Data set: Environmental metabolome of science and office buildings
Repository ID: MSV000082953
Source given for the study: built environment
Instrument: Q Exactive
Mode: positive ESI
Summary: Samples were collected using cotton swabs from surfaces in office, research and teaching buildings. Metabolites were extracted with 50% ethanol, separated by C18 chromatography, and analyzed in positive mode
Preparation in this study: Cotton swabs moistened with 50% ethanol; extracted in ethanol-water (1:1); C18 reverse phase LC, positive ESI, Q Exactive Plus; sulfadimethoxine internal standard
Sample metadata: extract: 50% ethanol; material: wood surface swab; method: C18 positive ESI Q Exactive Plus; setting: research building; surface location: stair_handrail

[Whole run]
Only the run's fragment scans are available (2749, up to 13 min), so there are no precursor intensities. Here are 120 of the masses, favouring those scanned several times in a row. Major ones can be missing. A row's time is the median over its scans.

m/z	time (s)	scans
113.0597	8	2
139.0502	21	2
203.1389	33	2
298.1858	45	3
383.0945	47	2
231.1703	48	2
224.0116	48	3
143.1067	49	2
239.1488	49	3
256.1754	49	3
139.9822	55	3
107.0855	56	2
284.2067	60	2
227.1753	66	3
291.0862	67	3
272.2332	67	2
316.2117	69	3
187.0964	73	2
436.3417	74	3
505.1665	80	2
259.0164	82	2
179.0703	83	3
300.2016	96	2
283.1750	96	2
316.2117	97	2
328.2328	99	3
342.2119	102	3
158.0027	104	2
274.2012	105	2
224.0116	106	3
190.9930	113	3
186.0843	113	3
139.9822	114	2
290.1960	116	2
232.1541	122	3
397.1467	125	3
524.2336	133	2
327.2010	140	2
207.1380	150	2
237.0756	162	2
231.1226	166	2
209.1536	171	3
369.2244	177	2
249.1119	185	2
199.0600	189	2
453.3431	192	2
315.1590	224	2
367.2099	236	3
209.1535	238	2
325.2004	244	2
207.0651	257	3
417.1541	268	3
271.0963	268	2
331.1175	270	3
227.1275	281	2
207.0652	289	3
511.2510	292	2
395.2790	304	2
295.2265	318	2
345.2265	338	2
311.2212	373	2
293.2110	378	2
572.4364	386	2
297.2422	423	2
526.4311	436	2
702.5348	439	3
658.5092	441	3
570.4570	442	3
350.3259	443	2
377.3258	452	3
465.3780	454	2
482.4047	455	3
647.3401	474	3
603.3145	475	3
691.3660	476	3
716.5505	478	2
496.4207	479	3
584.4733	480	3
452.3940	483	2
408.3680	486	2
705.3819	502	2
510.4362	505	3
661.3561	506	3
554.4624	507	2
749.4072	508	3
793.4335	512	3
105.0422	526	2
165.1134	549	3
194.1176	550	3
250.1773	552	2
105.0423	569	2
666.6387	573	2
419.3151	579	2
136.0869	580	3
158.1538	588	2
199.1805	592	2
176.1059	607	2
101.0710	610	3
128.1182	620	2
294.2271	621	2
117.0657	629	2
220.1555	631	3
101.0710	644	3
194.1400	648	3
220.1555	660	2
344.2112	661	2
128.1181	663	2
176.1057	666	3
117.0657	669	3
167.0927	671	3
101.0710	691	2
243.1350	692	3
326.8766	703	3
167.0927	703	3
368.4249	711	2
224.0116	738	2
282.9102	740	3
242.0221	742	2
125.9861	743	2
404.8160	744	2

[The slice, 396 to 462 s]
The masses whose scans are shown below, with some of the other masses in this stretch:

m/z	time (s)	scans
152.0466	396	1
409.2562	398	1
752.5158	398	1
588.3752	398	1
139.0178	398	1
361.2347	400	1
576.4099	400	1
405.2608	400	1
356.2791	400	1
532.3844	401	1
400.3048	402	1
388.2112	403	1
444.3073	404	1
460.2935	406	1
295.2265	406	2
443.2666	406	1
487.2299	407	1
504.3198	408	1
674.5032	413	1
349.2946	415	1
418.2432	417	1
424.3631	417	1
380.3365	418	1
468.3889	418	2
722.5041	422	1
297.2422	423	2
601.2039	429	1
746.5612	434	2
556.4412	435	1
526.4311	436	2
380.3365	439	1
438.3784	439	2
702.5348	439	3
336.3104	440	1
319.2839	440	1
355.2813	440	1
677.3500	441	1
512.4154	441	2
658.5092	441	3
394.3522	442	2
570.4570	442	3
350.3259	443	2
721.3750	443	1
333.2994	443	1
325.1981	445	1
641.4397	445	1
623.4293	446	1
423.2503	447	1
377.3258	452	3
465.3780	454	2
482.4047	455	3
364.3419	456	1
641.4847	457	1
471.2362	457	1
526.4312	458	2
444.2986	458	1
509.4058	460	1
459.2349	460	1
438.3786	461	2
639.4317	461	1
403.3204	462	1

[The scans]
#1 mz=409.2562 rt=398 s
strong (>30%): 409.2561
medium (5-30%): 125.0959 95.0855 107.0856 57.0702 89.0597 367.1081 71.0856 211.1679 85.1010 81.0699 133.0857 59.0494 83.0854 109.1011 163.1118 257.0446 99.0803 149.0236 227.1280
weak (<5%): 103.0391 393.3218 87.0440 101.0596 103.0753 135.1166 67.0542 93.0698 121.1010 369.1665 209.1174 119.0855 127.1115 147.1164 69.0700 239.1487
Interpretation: Ion C21H38NaO6+, likely [M+Na]+ of C21H38O6; structure open. Likely class: Fatty Acyls. This ion alone may not settle the call.
Peak formulas, by exact mass:
57.0702 C4H9+
59.0494 C3H7O+
67.0542 C5H7+
69.0700 C5H9+
71.0856 C5H11+
81.0699 C6H9+
83.0854 C6H11+
85.1010 C6H13+
87.0440 C4H7O2+
93.0698 C7H9+
95.0855 C7H11+
99.0803 C6H11O+
101.0596 C5H9O2+
103.0391 C4H7O3+
103.0753 C5H11O2+
107.0856 C8H11+
109.1011 C8H13+
119.0855 C9H11+
121.1010 C9H13+
125.0959 C8H13O+
127.1115 C8H15O+
135.1166 C10H15+
147.1164 C11H15+
149.0236 C8H5O3+
163.1118 C11H15O+
209.1174 C12H17O3+
227.1280 C12H19O4+
239.1487 C10H23O6+
409.2561 precursor

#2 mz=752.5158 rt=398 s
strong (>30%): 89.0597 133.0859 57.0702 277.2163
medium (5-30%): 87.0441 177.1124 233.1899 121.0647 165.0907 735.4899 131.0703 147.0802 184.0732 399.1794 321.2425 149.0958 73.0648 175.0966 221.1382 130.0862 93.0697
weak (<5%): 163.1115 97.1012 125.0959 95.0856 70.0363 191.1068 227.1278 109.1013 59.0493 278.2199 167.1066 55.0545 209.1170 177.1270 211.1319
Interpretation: Likely CC(C)(C)CC(C)(C)c1ccc(OCCOCCOCCOCCOCCOCCOCCOCCOCCOCCOCCOCCO)cc1 (C38H70O13, [M+NH4]+). Likely class: Benzene and substituted derivatives.
Candidates for C38H70O13 [M+NH4]+, with the chance of each:
CC(C)(C)CC(C)(C)c1ccc(OCCOCCOCCOCCOCCOCCOCCOCCOCCOCCOCCOCCO)cc1 0.73
CCCCCCCCc1ccc(OCCOCCOCCOCCOCCOCCOCCOCCOCCOCCOCCOCCO)cc1 0.04
other 0.23
Peak formulas, by exact mass:
57.0702 C4H9+ (piece *C(C)(C)C)
73.0648 C4H9O+
87.0441 C4H7O2+
89.0597 C4H9O2+ (piece *CCOCCO)
93.0697 C7H9+
95.0856 C7H11+
97.1012 C7H13+
121.0647 C8H9O+
125.0959 C8H13O+
131.0703 C6H11O3+
133.0859 C6H13O3+ (piece *CCOCCOCCO)
147.0802 C10H11O+
149.0958 C10H13O+
163.1115 C11H15O+
165.0907 C10H13O2+
175.0966 C8H15O4+
177.1124 C8H17O4+ (piece *CCOCCOCCOCCO)
191.1068 C12H15O2+
221.1382 C10H21O5+ (piece *CCOCCOCCOCCOCCO)
233.1899 C16H25O+ (piece *CCOc1ccc(C(C)(C)CC(C)(C)C)cc1)
277.2163 C18H29O2+ (piece *CCOCCOc1ccc(C(C)(C)CC(C)(C)C)cc1)
321.2425 C20H33O3+ (piece *CCOCCOCCOc1ccc(C(C)(C)CC(C)(C)C)cc1)
399.1794 C23H27O6+
735.4899 C38H71O13+ (loss of NH3)

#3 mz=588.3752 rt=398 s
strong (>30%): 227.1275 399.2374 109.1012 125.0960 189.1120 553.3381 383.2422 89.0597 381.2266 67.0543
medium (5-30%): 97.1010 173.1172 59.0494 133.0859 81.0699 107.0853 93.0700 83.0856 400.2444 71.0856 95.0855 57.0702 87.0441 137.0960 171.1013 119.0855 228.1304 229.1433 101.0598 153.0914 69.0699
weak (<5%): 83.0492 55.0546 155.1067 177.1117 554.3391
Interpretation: Ion formula probably C30H54NO10+.
Peak formulas, by exact mass:
55.0546 C4H7+
57.0702 C4H9+
59.0494 C3H7O+
67.0543 C5H7+
69.0699 C5H9+
71.0856 C5H11+
81.0699 C6H9+
83.0492 C5H7O+
83.0856 C6H11+
87.0441 C4H7O2+
89.0597 C4H9O2+
93.0700 C7H9+
95.0855 C7H11+
97.1010 C7H13+
101.0598 C5H9O2+
107.0853 C8H11+
109.1012 C8H13+
119.0855 C9H11+
125.0960 C8H13O+
133.0859 C6H13O3+
137.0960 C9H13O+
153.0914 C9H13O2+
155.1067 C9H15O2+
171.1013 C9H15O3+
173.1172 C9H17O3+
177.1117 C8H17O4+
189.1120 C9H17O4+
227.1275 C12H19O4+
229.1433 C12H21O4+
381.2266 C21H33O6+
383.2422 C21H35O6+
399.2374 C21H35O7+
400.2444 C21H36O7+•
553.3381 C30H49O9+ (loss of H2O + NH3)

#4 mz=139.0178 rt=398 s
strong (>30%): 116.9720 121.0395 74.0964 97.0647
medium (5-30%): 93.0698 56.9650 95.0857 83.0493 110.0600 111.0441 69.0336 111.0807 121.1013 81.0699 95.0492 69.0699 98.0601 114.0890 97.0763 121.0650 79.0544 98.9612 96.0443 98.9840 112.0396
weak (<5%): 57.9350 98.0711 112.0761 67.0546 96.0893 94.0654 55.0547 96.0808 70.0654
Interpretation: Formula: undetermined. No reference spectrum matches.

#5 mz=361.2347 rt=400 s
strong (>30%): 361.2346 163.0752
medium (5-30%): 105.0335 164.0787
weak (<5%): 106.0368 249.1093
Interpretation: Ion formula probably C20H34NaO4+.
Peak formulas, by exact mass:
105.0335 C7H5O+
163.0752 C10H11O2+
361.2346 precursor

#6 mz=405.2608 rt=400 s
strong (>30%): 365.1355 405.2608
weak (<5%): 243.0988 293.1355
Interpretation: Ion formula C22H38NaO5+; adduct and structure open. This ion alone may not settle the call. Much of the strong signal is not assigned to this ion.

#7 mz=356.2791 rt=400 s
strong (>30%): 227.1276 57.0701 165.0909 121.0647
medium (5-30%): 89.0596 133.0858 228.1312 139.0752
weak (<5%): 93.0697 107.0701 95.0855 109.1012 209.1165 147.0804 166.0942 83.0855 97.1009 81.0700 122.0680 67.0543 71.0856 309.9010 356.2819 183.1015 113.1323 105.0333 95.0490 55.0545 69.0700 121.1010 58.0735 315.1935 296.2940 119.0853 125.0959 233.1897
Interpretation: Likely CC(C)(C)CC(C)(C)c1ccc(OCCOCCOCCO)cc1 (C20H34O4, [M+NH4]+). Likely class: Benzene and substituted derivatives.
Candidates for C20H34O4 [M+NH4]+, with the chance of each:
CC(C)(C)CC(C)(C)c1ccc(OCCOCCOCCO)cc1 0.72
other 0.28
Peak formulas, by exact mass:
57.0701 C4H9+ (piece *C(C)(C)C)
121.0647 C8H9O+
139.0752 C8H11O2+
165.0909 C10H13O2+
227.1276 C12H19O4+ (piece *c1ccc(OCCOCCOCCO)cc1)
356.2819 precursor

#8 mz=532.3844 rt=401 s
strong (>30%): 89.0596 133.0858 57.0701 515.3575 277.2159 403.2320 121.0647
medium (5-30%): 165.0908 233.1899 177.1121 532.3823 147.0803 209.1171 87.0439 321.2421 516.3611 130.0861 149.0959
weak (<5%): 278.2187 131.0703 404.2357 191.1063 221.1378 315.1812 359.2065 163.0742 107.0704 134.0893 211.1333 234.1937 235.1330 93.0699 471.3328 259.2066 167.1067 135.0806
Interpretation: Likely CC(C)(C)CC(C)(C)c1ccc(OCCOCCOCCOCCOCCOCCOCCO)cc1 (C28H50O8, [M+NH4]+). Likely class: Benzene and substituted derivatives.
Candidates for C28H50O8 [M+NH4]+, with the chance of each:
CC(C)(C)CC(C)(C)c1ccc(OCCOCCOCCOCCOCCOCCOCCO)cc1 0.74
other 0.26
Peak formulas, by exact mass:
57.0701 C4H9+ (piece *C(C)(C)C)
87.0439 C4H7O2+
121.0647 C8H9O+
147.0803 C10H11O+
149.0959 C10H13O+
165.0908 C10H13O2+
209.1171 C12H17O3+
233.1899 C16H25O+ (piece *CCOc1ccc(C(C)(C)CC(C)(C)C)cc1)
277.2159 C18H29O2+ (piece *CCOCCOc1ccc(C(C)(C)CC(C)(C)C)cc1)
403.2320 C20H35O8+ (piece *c1ccc(OCCOCCOCCOCCOCCOCCOCCO)cc1)
515.3575 C28H51O8+ (loss of NH3)
532.3823 precursor

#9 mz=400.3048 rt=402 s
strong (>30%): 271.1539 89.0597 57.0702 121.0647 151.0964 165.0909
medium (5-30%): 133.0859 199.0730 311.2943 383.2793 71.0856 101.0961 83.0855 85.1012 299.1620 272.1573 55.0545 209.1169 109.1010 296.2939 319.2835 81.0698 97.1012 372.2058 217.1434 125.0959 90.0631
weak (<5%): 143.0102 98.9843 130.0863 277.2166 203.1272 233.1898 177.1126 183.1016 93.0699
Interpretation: Ion C22H42NO5+, likely [M+NH4]+ of C22H38O5; structure open. Likely class: Benzene and substituted derivatives.
Candidates for C22H38O5 [M+NH4]+, with the chance of each:
Triton X-45(n=4), CC(C)(C)CC(C)(C)c1ccc(OCCOCCOCCOCCO)cc1 0.47
other 0.53
Peak formulas, by exact mass:
55.0545 C4H7+
57.0702 C4H9+
71.0856 C5H11+
81.0698 C6H9+
83.0855 C6H11+
85.1012 C6H13+
97.1012 C7H13+
101.0961 C6H13O+
109.1010 C8H13+
121.0647 C8H9O+
125.0959 C8H13O+
151.0964 C6H15O4+
165.0909 C10H13O2+
203.1272 C10H19O4+
209.1169 C12H17O3+
217.1434 C11H21O4+
271.1539 C14H23O5+
296.2939 C19H38NO+
311.2943 C20H39O2+ (loss of C2H3NO3)
319.2835 C18H39O4+ (loss of C4H3NO)
383.2793 C22H39O5+ (loss of NH3)

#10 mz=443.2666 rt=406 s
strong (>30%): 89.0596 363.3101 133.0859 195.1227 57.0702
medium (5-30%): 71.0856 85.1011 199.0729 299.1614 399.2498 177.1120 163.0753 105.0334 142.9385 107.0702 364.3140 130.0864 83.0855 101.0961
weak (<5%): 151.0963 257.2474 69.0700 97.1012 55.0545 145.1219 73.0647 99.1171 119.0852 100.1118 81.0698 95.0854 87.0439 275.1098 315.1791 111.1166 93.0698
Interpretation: Tentatively CCCCCCCCCCCCOCCOCCOCCOCCOS(=O)(=O)O or a related isomer (C20H42O8S, [M+H]+). Likely class: Organic sulfuric acids and derivatives.
Peak formulas, by exact mass:
57.0702 C4H9+
71.0856 C5H11+
83.0855 C6H11+
85.1011 C6H13+
89.0596 C4H9O2+
101.0961 C6H13O+
105.0334 C7H5O+
107.0702 C4H11O3+
133.0859 C6H13O3+
151.0963 C6H15O4+
163.0753 C10H11O2+
177.1120 C8H17O4+
195.1227 C8H19O5+
257.2474 C16H33O2+
363.3101 C20H43O5+ (loss of SO3)

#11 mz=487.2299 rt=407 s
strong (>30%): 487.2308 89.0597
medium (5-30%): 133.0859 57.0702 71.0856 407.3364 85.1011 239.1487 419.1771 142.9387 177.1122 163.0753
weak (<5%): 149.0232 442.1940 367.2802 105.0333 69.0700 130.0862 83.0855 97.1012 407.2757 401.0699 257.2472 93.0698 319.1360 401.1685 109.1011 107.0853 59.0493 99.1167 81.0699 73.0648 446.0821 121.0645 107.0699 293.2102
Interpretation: Elutes with scan 10, and the two masses fit one molecule, C20H42O8S, as [M+H]+ there and [M+2Na-H]+ here. Going by this scan only: Small ions: 133.0859 C6H13O3+, 130.0862 C6H12NO2+, 97.1012 C7H13+, 89.0597 C4H9O2+, 85.1011 C6H13+, 83.0855 C6H11+, 71.0856 C5H11+, 69.0700 C5H9+, 57.0702 C4H9+. Formula: undetermined. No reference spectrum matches.

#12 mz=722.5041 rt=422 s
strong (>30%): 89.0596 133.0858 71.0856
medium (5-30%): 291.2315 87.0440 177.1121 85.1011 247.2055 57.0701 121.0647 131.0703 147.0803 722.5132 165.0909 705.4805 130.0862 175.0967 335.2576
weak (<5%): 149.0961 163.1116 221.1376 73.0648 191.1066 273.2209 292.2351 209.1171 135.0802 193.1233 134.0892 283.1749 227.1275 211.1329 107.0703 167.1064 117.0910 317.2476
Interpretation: Ion formula C37H72NO12+; adduct and structure open. Likely class: Phenol ethers.
Peak formulas, by exact mass:
57.0701 C4H9+
71.0856 C5H11+
85.1011 C6H13+
87.0440 C4H7O2+
89.0596 C4H9O2+
121.0647 C8H9O+
131.0703 C6H11O3+
133.0858 C6H13O3+
147.0803 C10H11O+
149.0961 C10H13O+
165.0909 C10H13O2+
175.0967 C8H15O4+
177.1121 C8H17O4+
247.2055 C17H27O+
291.2315 C19H31O2+
335.2576 C21H35O3+
705.4805 C37H69O12+ (loss of NH3)

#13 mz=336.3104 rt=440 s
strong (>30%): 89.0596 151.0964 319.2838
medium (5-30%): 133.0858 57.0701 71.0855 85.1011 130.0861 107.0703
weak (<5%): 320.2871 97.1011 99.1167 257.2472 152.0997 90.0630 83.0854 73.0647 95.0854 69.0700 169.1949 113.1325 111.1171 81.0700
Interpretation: Tentatively Triethylene Glycol Monododecyl Ether, CCCCCCCCCCCCOCCOCCOCCO or a related isomer (C18H38O4, [M+NH4]+). Likely class: Organooxygen compounds.
Peak formulas, by exact mass:
57.0701 C4H9+
71.0855 C5H11+
85.1011 C6H13+
107.0703 C4H11O3+
151.0964 C6H15O4+
319.2838 C18H39O4+ (loss of NH3)

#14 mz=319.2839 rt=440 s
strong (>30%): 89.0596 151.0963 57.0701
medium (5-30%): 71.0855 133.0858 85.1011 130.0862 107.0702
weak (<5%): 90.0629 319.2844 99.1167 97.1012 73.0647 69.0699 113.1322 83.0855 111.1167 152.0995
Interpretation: Comes out with scan 13, and together they fit one molecule, C18H38O4, as [M+NH4]+ there and [M+H]+ here. C18H38O4, seen as [M+H]+. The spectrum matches Triethylene Glycol Monododecyl Ether, CCCCCCCCCCCCOCCOCCOCCO (MSI level 2). The spectrum does not place double bonds or branches.
Peak formulas, by exact mass:
57.0701 C4H9+
71.0855 C5H11+
73.0647 C4H9O+
85.1011 C6H13+
97.1012 C7H13+
99.1167 C7H15+
107.0702 C4H11O3+
151.0963 C6H15O4+
319.2844 precursor

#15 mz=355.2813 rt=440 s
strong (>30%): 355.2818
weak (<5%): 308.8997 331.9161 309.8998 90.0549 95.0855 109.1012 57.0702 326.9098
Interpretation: Ion formula probably C19H40NaO4+. This scan alone may not settle the call.

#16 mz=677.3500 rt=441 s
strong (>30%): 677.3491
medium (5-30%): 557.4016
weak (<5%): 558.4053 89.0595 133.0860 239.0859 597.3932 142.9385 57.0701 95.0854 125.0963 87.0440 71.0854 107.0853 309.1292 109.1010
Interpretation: Small ions: 133.0860 C6H13O3+, 89.0595 C4H9O2+. Formula: undetermined. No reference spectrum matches.

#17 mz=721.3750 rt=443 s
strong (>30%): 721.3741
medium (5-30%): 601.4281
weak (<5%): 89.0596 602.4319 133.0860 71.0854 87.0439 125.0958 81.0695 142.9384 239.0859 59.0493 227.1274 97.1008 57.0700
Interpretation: Small ions: 133.0860 C6H13O3+, 125.0958 C8H13O+, 89.0596 C4H9O2+, 87.0439 C4H7O2+, 81.0695 C6H9+, 71.0854 C5H11+. Formula: undetermined. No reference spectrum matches.

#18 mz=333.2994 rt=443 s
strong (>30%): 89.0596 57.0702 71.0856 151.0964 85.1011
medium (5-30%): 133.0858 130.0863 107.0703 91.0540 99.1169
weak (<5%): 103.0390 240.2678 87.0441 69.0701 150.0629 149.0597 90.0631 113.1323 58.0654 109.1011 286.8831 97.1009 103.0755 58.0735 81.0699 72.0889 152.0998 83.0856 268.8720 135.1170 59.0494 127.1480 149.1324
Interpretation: Tentatively 2-[2-(2-tridecoxyethoxy)ethoxy]ethanol, CCCCCCCCCCCCCOCCOCCOCCO or a related isomer (C19H40O4, [M+H]+). Likely class: Organooxygen compounds.
Peak formulas, by exact mass:
57.0702 C4H9+
71.0856 C5H11+
85.1011 C6H13+
91.0540 C7H7+
99.1169 C7H15+
103.0390 C4H7O3+
107.0703 C4H11O3+
151.0964 C6H15O4+

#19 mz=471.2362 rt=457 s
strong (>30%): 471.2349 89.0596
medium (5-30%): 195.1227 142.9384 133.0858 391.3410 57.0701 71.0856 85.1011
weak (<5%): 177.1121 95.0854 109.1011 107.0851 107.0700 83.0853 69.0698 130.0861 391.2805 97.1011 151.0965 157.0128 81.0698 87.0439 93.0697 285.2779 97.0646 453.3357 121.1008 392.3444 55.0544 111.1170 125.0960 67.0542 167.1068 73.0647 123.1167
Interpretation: Small ions: 151.0965 C6H15O4+, 133.0858 C6H13O3+, 130.0861 C6H12NO2+, 109.1011 C8H13+, 107.0851 C8H11+, 107.0700 C4H11O3+, 97.1011 C7H13+, 95.0854 C7H11+, 89.0596 C4H9O2+, 87.0439 C4H7O2+, 85.1011 C6H13+, 83.0853 C6H11+, 81.0698 C6H9+, 71.0856 C5H11+, 69.0698 C5H9+, 57.0701 C4H9+. Formula: undetermined. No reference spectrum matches.

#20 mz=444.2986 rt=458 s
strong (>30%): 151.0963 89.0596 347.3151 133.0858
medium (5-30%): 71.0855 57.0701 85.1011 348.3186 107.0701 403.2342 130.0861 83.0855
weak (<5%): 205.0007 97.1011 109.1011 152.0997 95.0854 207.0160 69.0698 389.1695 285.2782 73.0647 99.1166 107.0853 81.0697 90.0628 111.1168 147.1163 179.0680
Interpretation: [M+NH4]+ of C20H42O7S; probably 2-[2-(2-tetradecoxyethoxy)ethoxy]ethyl hydrogen sulfate, CCCCCCCCCCCCCCOCCOCCOCCOS(=O)(=O)O or a near isomer. Likely class: Organic sulfuric acids and derivatives.
Peak formulas, by exact mass:
57.0701 C4H9+
71.0855 C5H11+
83.0855 C6H11+
85.1011 C6H13+
89.0596 C4H9O2+
107.0701 C4H11O3+
133.0858 C6H13O3+
151.0963 C6H15O4+
347.3151 C20H43O4+ (loss of H3NO3S)

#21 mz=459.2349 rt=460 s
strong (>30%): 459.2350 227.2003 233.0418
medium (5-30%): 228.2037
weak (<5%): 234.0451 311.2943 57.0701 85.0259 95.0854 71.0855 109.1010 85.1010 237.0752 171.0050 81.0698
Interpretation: Ion formula probably C24H36NaO7+.
Candidates for C24H36O7 [M+Na]+, with the chance of each:
CCCCCCCCCCCC(=O)OCCOC(=O)c1ccccc1C(=O)OCCO (in silico) 0.12
other 0.88
Peak formulas, by exact mass:
227.2003 C14H27O2+
233.0418 C10H10NaO5+
459.2350 precursor

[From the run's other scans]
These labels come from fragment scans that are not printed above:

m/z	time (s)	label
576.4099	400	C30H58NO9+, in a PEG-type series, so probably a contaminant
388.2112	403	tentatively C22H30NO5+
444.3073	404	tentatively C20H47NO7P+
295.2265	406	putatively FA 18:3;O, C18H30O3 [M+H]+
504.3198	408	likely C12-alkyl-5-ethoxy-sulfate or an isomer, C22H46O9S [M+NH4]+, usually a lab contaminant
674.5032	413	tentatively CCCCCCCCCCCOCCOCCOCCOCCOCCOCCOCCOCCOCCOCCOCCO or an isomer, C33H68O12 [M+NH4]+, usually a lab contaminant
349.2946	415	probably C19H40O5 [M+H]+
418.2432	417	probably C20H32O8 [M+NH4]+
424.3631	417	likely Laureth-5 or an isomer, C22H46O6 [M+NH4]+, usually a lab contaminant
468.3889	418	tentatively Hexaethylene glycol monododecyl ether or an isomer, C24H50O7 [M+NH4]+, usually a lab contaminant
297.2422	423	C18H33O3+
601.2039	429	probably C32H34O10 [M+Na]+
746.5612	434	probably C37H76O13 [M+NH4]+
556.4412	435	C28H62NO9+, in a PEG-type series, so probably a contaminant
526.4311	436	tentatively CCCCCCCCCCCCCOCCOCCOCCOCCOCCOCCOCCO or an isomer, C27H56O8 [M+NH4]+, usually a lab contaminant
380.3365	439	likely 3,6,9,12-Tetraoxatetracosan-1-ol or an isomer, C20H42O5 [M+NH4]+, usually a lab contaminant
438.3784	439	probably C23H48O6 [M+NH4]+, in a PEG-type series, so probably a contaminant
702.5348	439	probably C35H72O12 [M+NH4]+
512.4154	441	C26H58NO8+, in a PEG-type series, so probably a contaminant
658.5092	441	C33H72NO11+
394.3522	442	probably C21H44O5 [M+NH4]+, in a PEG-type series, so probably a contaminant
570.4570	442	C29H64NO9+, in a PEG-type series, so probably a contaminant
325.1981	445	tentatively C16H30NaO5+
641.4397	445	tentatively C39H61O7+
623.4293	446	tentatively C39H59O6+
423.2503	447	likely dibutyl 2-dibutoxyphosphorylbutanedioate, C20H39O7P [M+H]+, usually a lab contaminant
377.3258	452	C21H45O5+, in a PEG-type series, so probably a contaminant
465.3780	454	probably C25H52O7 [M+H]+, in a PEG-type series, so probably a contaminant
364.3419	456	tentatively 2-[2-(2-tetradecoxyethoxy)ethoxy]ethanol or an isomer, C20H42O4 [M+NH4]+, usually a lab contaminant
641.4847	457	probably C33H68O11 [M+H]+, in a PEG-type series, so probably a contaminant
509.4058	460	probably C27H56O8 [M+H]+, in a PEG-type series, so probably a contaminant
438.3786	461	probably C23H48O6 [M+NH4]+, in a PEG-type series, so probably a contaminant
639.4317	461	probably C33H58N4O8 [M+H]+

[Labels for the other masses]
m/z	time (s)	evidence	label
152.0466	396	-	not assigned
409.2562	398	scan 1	probably C21H38O6 [M+Na]+
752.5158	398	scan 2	likely CC(C)(C)CC(C)(C)c1ccc(OCCOCCOCCOCCOCCOCCOCCOCCOCCOCCOCCOCCO)cc1, C38H70O13 [M+NH4]+, usually a lab contaminant
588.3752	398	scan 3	tentatively C30H54NO10+
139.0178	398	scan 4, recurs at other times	not assigned (perhaps background, or a peak's tail)
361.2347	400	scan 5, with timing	probably [M+Na]+ of the molecule that gives 356.2791 (likely CC(C)(C)CC(C)(C)c1ccc(OCCOCCOCCO)cc1), usually a lab contaminant
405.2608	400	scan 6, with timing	probably [M+Na]+ of the molecule that gives 400.3048 (C22H38O5), in a PEG-type series, so probably a contaminant
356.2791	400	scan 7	likely CC(C)(C)CC(C)(C)c1ccc(OCCOCCOCCO)cc1, C20H34O4 [M+NH4]+, usually a lab contaminant
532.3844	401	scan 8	likely CC(C)(C)CC(C)(C)c1ccc(OCCOCCOCCOCCOCCOCCOCCO)cc1, C28H50O8 [M+NH4]+, usually a lab contaminant
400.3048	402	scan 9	probably C22H38O5 [M+NH4]+, in a PEG-type series, so probably a contaminant
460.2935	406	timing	probably [M+NH4]+ of the molecule that gives 443.2666 (tentatively CCCCCCCCCCCCOCCOCCOCCOCCOS(=O)(=O)O or an isomer), usually a lab contaminant
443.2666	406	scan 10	tentatively CCCCCCCCCCCCOCCOCCOCCOCCOS(=O)(=O)O or an isomer, C20H42O8S [M+H]+, usually a lab contaminant
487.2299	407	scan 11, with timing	probably [M+2Na-H]+ of the molecule that gives 443.2666 (tentatively CCCCCCCCCCCCOCCOCCOCCOCCOS(=O)(=O)O or an isomer), usually a lab contaminant
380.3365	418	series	probably a PEG-type polymer or detergent, in a series 44.026 Da apart in neutral mass
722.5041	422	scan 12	C37H72NO12+, in a PEG-type series, so probably a contaminant
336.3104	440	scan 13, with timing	probably [M+NH4]+ of the molecule that gives 319.2839 (putatively Triethylene Glycol Monododecyl Ether or an isomer), usually a lab contaminant
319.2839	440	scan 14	putatively Triethylene Glycol Monododecyl Ether or an isomer, C18H38O4 [M+H]+, usually a lab contaminant
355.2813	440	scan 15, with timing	probably [M+Na]+ of the molecule that gives 333.2994 (tentatively 2-[2-(2-tridecoxyethoxy)ethoxy]ethanol or an isomer), usually a lab contaminant
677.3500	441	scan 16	not assigned
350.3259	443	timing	probably [M+NH4]+ of the molecule that gives 333.2994 (tentatively 2-[2-(2-tridecoxyethoxy)ethoxy]ethanol or an isomer), usually a lab contaminant
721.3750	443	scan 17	not assigned
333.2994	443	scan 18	tentatively 2-[2-(2-tridecoxyethoxy)ethoxy]ethanol or an isomer, C19H40O4 [M+H]+, usually a lab contaminant
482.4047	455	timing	probably [M+NH4]+ of the molecule that gives 465.3780 (C25H52O7), in a PEG-type series, so probably a contaminant
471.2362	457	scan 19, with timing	probably [M+2Na-H]+ of the molecule that gives 444.2986 (C20H42O7S), usually a lab contaminant
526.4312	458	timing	probably [M+NH4]+ of the molecule that gives 509.4058 (C27H56O8), in a PEG-type series, so probably a contaminant
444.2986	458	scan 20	likely 2-[2-(2-tetradecoxyethoxy)ethoxy]ethyl hydrogen sulfate or an isomer, C20H42O7S [M+NH4]+, usually a lab contaminant
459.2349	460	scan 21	tentatively C24H36NaO7+
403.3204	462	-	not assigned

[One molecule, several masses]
- At 400 s, 2 masses probably come from one molecule, likely CC(C)(C)CC(C)(C)c1ccc(OCCOCCOCCO)cc1 (C20H34O4), usually a lab contaminant: 356.2791 [M+NH4]+ and 361.2347 [M+Na]+.
- At 402 s, 2 masses probably come from one molecule, C22H38O5, in a PEG-type series, so probably a contaminant: 400.3048 [M+NH4]+ and 405.2608 [M+Na]+.
- At 406 s, 3 masses probably come from one molecule, tentatively CCCCCCCCCCCCOCCOCCOCCOCCOS(=O)(=O)O or an isomer (C20H42O8S), usually a lab contaminant: 443.2666 [M+H]+, 460.2935 [M+NH4]+ and 487.2299 [M+2Na-H]+.
- At 440 s, 2 masses probably come from one molecule, putatively Triethylene Glycol Monododecyl Ether or an isomer (C18H38O4), usually a lab contaminant: 319.2839 [M+H]+ and 336.3104 [M+NH4]+.
- At 443 s, 3 masses probably come from one molecule, tentatively 2-[2-(2-tridecoxyethoxy)ethoxy]ethanol or an isomer (C19H40O4), usually a lab contaminant: 333.2994 [M+H]+, 355.2813 [M+Na]+ and 350.3259 [M+NH4]+.
- At 454 s, 2 masses probably come from one molecule, C25H52O7, in a PEG-type series, so probably a contaminant: 465.3780 [M+H]+ and 482.4047 [M+NH4]+.
- At 458 s, 2 masses probably come from one molecule, likely 2-[2-(2-tetradecoxyethoxy)ethoxy]ethyl hydrogen sulfate or an isomer (C20H42O7S), usually a lab contaminant: 444.2986 [M+NH4]+ and 471.2362 [M+2Na-H]+.
- At 460 s, 2 masses probably come from one molecule, C27H56O8, in a PEG-type series, so probably a contaminant: 509.4058 [M+H]+ and 526.4312 [M+NH4]+.